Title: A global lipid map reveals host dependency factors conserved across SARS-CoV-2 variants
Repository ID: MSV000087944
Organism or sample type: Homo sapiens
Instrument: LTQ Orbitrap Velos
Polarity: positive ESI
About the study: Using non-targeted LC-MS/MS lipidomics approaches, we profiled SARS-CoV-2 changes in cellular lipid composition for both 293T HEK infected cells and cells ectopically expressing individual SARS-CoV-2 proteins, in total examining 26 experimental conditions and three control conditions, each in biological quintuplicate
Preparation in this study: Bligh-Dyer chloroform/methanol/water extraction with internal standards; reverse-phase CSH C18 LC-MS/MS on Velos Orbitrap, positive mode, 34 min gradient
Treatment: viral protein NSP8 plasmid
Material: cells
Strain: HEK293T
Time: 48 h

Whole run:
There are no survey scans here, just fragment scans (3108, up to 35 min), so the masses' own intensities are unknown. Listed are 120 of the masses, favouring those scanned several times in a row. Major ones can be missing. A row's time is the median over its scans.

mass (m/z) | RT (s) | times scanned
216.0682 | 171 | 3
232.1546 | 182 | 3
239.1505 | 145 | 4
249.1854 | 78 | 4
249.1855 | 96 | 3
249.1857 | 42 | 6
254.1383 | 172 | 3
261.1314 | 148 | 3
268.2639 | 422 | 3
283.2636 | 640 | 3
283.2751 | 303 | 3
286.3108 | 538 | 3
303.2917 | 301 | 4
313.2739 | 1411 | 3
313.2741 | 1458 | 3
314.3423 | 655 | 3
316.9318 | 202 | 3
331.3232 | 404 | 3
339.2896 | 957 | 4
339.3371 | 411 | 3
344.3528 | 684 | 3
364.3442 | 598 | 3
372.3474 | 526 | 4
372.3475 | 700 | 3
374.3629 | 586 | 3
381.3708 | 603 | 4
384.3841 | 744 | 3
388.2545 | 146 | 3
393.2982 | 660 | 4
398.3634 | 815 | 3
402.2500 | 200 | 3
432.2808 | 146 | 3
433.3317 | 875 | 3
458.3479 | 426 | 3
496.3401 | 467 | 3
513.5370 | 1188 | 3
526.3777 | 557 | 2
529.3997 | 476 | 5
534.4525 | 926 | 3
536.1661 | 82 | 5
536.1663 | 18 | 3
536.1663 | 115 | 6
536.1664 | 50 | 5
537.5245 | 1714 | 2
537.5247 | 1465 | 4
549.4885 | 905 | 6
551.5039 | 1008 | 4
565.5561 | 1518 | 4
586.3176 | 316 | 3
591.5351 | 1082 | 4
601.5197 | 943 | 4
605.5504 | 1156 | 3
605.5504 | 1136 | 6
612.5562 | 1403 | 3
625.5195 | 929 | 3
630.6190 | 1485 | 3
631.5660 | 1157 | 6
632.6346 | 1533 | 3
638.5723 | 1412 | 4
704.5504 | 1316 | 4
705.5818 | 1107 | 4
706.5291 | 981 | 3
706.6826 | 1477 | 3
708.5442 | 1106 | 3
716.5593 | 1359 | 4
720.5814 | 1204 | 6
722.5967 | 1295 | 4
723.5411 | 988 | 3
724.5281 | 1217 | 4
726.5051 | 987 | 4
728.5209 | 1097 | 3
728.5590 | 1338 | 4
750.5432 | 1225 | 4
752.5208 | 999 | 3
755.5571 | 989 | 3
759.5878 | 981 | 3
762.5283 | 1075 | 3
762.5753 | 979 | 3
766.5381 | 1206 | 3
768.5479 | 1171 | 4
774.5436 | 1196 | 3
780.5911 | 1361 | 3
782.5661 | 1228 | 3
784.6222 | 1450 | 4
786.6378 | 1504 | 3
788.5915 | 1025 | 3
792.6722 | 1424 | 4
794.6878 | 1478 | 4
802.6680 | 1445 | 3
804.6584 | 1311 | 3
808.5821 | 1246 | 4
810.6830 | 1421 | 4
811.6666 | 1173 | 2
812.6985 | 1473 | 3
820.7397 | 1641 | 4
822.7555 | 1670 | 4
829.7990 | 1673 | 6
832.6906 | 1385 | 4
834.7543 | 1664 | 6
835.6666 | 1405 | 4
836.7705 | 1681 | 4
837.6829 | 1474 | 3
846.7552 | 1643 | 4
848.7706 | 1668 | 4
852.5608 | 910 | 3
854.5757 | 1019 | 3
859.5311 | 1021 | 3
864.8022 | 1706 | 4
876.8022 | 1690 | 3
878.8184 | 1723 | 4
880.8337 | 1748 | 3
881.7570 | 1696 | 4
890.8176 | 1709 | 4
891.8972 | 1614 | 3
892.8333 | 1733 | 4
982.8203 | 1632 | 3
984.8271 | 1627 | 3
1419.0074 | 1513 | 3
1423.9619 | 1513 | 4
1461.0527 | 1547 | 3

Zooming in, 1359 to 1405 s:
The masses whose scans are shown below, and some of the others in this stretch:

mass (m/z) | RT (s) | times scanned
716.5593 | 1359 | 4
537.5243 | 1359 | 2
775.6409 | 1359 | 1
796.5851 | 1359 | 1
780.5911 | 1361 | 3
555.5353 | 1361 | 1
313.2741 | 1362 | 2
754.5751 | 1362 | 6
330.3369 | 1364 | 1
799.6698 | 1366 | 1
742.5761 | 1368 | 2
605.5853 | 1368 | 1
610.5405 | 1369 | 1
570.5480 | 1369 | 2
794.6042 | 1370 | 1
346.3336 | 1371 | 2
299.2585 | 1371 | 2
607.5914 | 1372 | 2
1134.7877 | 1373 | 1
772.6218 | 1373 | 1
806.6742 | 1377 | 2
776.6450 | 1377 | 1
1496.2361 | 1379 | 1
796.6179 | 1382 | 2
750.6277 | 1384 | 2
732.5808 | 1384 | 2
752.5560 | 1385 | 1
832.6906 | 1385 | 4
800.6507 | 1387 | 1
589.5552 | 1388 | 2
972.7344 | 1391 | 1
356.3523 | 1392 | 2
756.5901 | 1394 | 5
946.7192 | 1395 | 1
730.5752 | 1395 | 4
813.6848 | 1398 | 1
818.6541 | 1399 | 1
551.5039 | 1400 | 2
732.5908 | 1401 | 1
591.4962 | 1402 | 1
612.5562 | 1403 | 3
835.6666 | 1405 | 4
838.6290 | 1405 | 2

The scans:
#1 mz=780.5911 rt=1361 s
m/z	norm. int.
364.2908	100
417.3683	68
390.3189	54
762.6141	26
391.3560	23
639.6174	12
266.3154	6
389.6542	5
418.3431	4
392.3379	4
Best ion formula, uncertain: C45H83NO7P+. A better scan would help confirm this.

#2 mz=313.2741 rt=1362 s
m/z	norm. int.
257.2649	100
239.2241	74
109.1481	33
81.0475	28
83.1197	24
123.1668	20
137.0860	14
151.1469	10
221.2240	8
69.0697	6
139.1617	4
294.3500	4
The ion is C19H37O3+. A better scan would help confirm this. Some main peaks are unassigned, so the spectrum may be mixed.

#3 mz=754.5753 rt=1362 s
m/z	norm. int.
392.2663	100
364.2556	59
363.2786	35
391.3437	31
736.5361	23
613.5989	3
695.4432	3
Best ion formula, uncertain: C43H81NO7P+.

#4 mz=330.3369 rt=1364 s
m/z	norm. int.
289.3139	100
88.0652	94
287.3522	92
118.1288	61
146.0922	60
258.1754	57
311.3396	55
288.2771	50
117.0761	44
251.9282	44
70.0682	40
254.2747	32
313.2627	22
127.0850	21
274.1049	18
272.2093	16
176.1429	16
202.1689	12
Best ion formula, uncertain: C20H44NO2+. Some main peaks are unassigned, so the spectrum may be mixed.

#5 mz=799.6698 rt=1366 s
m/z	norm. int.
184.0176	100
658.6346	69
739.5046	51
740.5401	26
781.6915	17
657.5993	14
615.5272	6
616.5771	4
The ion is C46H92N2O6P+. A better scan would help confirm this.

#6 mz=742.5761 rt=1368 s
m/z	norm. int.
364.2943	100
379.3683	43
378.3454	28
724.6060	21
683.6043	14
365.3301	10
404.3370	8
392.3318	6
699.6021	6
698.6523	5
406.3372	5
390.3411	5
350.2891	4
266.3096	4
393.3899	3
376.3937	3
Best ion formula, uncertain: C42H81NO7P+. A better scan would help confirm this.

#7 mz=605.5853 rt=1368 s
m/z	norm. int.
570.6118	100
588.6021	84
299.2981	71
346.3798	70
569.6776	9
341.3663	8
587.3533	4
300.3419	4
Likely inorganic or metal-containing ion. A better scan would help confirm this.

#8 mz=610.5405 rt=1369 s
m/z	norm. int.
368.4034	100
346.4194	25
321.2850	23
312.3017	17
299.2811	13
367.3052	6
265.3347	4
Best ion formula, uncertain: C37H72NO5+.

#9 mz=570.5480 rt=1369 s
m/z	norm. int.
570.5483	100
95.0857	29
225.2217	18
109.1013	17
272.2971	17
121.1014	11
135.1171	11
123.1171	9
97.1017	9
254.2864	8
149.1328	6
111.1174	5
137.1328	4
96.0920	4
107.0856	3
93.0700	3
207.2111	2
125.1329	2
Formula candidates: C35H72NO4+, score 0.28. By mass alone: 149.1328 C11H17+, 137.1328 C10H17+, 135.1171 C10H15+, 125.1329 C9H17+, 123.1171 C9H15+, 121.1014 C9H13+, 111.1174 C8H15+, 109.1013 C8H13+, 107.0856 C8H11+, 97.1017 C7H13+, 95.0857 C7H11+, 93.0700 C7H9+.

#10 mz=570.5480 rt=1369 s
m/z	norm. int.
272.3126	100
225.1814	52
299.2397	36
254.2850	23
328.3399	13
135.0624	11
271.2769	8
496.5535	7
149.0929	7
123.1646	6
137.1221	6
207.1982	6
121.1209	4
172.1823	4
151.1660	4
Best ion formula, uncertain: C35H72NO4+. A better scan would help confirm this. Some main peaks are unassigned, so the spectrum may be mixed.

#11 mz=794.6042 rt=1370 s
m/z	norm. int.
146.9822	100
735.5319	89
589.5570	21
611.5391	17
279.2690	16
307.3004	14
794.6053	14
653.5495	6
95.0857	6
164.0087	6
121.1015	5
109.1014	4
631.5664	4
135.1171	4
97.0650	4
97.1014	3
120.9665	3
Tentatively the lipid PC O-36:2 (C44H86NO7P, [M+Na]+).
Peak formulas, by exact mass: m/z 794.6053 C44H86NNaO7P+ precursor; m/z 735.5319 C41H77NaO7P+; m/z 589.5570 C39H73O3+; m/z 307.3004 C21H39O+; m/z 279.2690 C19H35O+; m/z 164.0087 C2H8NNaO4P+; m/z 146.9822 C2H5NaO4P+; m/z 135.1171 C10H15+; m/z 121.1015 C9H13+; m/z 109.1014 C8H13+; m/z 95.0857 C7H11+

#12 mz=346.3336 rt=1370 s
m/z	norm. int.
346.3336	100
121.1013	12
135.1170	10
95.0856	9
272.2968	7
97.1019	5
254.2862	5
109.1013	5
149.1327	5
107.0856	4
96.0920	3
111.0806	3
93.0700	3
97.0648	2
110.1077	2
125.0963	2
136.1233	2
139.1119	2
By mass alone: 139.1119 C9H15O+, 135.1170 C10H15+, 125.0963 C8H13O+, 121.1013 C9H13+, 111.0806 C7H11O+, 109.1013 C8H13+, 107.0856 C8H11+, 97.1019 C7H13+, 97.0648 C6H9O+, 95.0856 C7H11+, 93.0700 C7H9+.

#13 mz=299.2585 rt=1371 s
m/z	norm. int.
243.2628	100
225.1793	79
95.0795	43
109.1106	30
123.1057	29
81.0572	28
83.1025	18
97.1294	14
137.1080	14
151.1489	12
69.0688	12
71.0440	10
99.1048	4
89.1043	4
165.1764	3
The ion is C18H35O3+. A better scan would help confirm this. Some main peaks are unassigned, so the spectrum may be mixed.

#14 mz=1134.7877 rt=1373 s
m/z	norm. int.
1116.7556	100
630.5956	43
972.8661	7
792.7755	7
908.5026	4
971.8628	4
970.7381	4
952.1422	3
Best ion formula, uncertain: C60H112NO18+. A better scan would help confirm this.
Peak formulas, by exact mass: m/z 1116.7556 C60H108O18+•; m/z 630.5956 C42H78O3+•

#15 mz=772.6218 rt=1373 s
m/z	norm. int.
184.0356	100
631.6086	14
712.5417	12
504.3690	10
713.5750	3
Elutes with scan 11, and the two masses fit one molecule, C44H86NO7P, as [M+Na]+ there and [M+H]+ here. That would make the ion C44H87NO7P+.

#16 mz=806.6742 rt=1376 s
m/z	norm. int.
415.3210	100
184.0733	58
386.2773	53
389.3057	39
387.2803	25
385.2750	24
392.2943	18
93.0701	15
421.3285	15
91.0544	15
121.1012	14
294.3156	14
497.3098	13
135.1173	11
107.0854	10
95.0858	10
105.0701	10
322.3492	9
By mass alone: 135.1173 C10H15+, 121.1012 C9H13+, 107.0854 C8H11+, 105.0701 C8H9+, 95.0858 C7H11+, 93.0701 C7H9+, 91.0544 C7H7+.

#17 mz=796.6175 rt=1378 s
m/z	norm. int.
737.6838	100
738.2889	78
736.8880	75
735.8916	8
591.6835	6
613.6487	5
Best ion formula, uncertain: C44H88NNaO7P+. A better scan would help confirm this. Some main peaks are unassigned, so the spectrum may be mixed.

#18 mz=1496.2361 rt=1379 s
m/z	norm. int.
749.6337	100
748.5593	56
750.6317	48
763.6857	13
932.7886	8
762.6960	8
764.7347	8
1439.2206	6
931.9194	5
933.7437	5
Best ion formula, uncertain: C84H173N2O14P2+. This ion alone may not settle the call. Some main peaks are unassigned, so the spectrum may be mixed.

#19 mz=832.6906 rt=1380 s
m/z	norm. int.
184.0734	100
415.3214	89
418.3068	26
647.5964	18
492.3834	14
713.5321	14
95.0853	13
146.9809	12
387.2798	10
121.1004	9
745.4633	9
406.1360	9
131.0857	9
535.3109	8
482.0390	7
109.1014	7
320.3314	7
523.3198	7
By mass alone: 131.0857 C10H11+, 109.1014 C8H13+, 95.0853 C7H11+.

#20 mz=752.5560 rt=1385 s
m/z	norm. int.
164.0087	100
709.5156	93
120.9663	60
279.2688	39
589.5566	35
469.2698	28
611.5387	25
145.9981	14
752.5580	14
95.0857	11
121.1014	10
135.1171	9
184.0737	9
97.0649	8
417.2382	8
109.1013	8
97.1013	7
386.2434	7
Best ion formula, uncertain: C41H80NNaO7P+. Likely class: Glycerophospholipids. A better scan would help confirm this.
Peak formulas, by exact mass: m/z 752.5580 C41H80NNaO7P+ precursor; m/z 709.5156 C39H75NaO7P+; m/z 611.5387 C39H72NaO3+; m/z 589.5566 C39H73O3+; m/z 469.2698 C23H43NaO6P+; m/z 417.2382 C19H39NaO6P+; m/z 386.2434 C18H38NNaO4P+; m/z 279.2688 C19H35O+; m/z 164.0087 C2H8NNaO4P+; m/z 145.9981 C2H6NNaO3P+; m/z 135.1171 C10H15+; m/z 121.1014 C9H13+; m/z 109.1013 C8H13+; m/z 97.1013 C7H13+; m/z 97.0649 C6H9O+; m/z 95.0857 C7H11+

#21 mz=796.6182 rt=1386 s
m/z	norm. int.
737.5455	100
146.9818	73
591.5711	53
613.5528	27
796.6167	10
Best ion formula, uncertain: C44H88NNaO7P+. Likely class: Glycerophospholipids.
Peak formulas, by exact mass: m/z 796.6167 C44H88NNaO7P+ precursor; m/z 737.5455 C41H79NaO7P+; m/z 613.5528 C39H74NaO3+; m/z 146.9818 C2H5NaO4P+

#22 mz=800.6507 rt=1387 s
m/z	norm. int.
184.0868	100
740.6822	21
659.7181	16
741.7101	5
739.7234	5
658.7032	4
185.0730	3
Best ion formula, uncertain: C46H91NO7P+. A better scan would help confirm this.

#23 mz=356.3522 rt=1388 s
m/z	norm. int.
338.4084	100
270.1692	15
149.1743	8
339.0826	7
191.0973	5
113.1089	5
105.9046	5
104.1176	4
Best ion formula, uncertain: C22H46NO2+. Some main peaks are unassigned, so the spectrum may be mixed.

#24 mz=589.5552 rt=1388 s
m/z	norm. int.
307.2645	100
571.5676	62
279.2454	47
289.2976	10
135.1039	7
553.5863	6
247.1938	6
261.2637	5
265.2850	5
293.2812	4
The ion is C39H73O3+. A better scan would help confirm this. Some main peaks are unassigned, so the spectrum may be mixed.

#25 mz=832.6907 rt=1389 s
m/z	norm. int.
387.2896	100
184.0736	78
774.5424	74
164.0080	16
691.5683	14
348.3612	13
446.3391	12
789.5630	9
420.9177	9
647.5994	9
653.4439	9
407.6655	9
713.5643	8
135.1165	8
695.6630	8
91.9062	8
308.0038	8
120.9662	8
By mass alone: 135.1165 C10H15+.

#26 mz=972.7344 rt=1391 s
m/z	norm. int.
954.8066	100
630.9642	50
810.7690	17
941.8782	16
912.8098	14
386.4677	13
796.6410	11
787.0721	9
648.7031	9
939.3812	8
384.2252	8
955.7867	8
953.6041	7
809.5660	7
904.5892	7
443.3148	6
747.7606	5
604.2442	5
Best ion formula, uncertain: C54H102NO13+. A better scan would help confirm this.

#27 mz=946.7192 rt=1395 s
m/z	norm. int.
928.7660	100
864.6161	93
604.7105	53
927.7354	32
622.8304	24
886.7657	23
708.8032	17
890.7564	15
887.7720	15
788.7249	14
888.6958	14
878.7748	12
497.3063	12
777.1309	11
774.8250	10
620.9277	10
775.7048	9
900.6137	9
Best ion formula, uncertain: C52H100NO13+. A better scan would help confirm this.

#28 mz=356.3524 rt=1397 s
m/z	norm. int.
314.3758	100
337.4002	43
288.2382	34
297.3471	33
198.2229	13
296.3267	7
The ion is C22H46NO2+. Some main peaks are unassigned, so the spectrum may be mixed.

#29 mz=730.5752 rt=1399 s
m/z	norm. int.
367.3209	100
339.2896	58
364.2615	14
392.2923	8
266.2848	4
The ion is C41H81NO7P+. Likely class: Glycerophospholipids.
Peak formulas, by exact mass: m/z 392.2923 C20H43NO4P+; m/z 367.3209 C23H43O3+; m/z 364.2615 C18H39NO4P+; m/z 339.2896 C21H39O3+

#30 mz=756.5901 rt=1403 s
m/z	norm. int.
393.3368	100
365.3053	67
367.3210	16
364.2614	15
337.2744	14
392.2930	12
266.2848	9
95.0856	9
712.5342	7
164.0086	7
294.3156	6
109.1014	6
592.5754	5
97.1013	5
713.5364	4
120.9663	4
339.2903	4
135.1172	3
The ion is C43H83NO7P+.
Peak formulas, by exact mass: m/z 393.3368 C25H45O3+; m/z 392.2930 C20H43NO4P+; m/z 367.3210 C23H43O3+; m/z 365.3053 C23H41O3+; m/z 364.2614 C18H39NO4P+; m/z 337.2744 C21H37O3+; m/z 294.3156 C20H40N+; m/z 266.2848 C18H36N+; m/z 109.1014 C8H13+; m/z 97.1013 C7H13+; m/z 95.0856 C7H11+

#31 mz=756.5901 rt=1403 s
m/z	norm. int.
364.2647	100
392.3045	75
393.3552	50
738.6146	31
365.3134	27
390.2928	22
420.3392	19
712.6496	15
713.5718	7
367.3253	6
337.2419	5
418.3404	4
The ion is C43H83NO7P+.
Peak formulas, by exact mass: m/z 364.2647 C25H34NO+

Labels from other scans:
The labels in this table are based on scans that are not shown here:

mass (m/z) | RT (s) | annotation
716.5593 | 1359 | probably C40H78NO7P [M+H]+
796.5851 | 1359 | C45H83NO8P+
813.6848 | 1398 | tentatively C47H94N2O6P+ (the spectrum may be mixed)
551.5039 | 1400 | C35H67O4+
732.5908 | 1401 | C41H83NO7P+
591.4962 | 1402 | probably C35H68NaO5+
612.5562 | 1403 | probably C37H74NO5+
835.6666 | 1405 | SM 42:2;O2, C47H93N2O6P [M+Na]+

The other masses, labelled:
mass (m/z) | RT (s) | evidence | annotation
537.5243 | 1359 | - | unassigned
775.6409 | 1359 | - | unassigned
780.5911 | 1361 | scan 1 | tentatively C45H83NO7P+
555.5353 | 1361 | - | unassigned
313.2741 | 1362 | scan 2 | probably C19H37O3+ (the spectrum may be mixed)
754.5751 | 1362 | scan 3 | tentatively C43H81NO7P+
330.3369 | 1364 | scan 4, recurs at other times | tentatively C20H44NO2+ (the spectrum may be mixed) (perhaps background, or a peak's tail)
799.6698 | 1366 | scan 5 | probably C46H92N2O6P+
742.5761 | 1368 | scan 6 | tentatively C42H81NO7P+
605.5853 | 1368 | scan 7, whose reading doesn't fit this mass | unassigned
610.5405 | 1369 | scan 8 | tentatively C37H72NO5+
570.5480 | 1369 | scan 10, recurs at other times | tentatively C35H72NO4+ (the spectrum may be mixed) (perhaps background, or a peak's tail)
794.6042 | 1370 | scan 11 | tentatively PC O-36:2, C44H86NO7P [M+Na]+
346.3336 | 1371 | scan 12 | unassigned
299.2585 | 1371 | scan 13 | probably C18H35O3+ (the spectrum may be mixed)
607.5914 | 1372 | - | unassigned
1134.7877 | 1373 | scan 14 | tentatively C60H112NO18+
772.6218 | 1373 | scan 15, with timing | probably [M+H]+ of the molecule that gives 794.6042 (tentatively PC O-36:2)
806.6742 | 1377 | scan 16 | unassigned
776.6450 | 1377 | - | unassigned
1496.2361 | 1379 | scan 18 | tentatively C84H173N2O14P2+ (the spectrum may be mixed)
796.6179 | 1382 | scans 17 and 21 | tentatively C44H88NNaO7P+ (the spectrum may be mixed)
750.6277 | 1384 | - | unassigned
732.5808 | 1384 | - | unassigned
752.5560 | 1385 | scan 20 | tentatively C41H80NNaO7P+
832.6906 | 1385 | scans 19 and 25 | unassigned
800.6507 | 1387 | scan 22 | tentatively C46H91NO7P+
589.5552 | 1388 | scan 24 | probably C39H73O3+ (the spectrum may be mixed)
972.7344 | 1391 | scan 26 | tentatively C54H102NO13+
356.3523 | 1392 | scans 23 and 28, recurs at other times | tentatively C22H46NO2+ (the spectrum may be mixed) (perhaps background, or a peak's tail)
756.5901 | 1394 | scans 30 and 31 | C43H83NO7P+
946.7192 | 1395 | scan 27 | tentatively C52H100NO13+
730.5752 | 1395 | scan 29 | C41H81NO7P+
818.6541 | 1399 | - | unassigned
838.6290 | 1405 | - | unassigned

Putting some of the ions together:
- At 1370 s, 2 masses probably come from one molecule, tentatively PC O-36:2 (C44H86NO7P): 794.6042 [M+Na]+ and 772.6218 [M+H]+.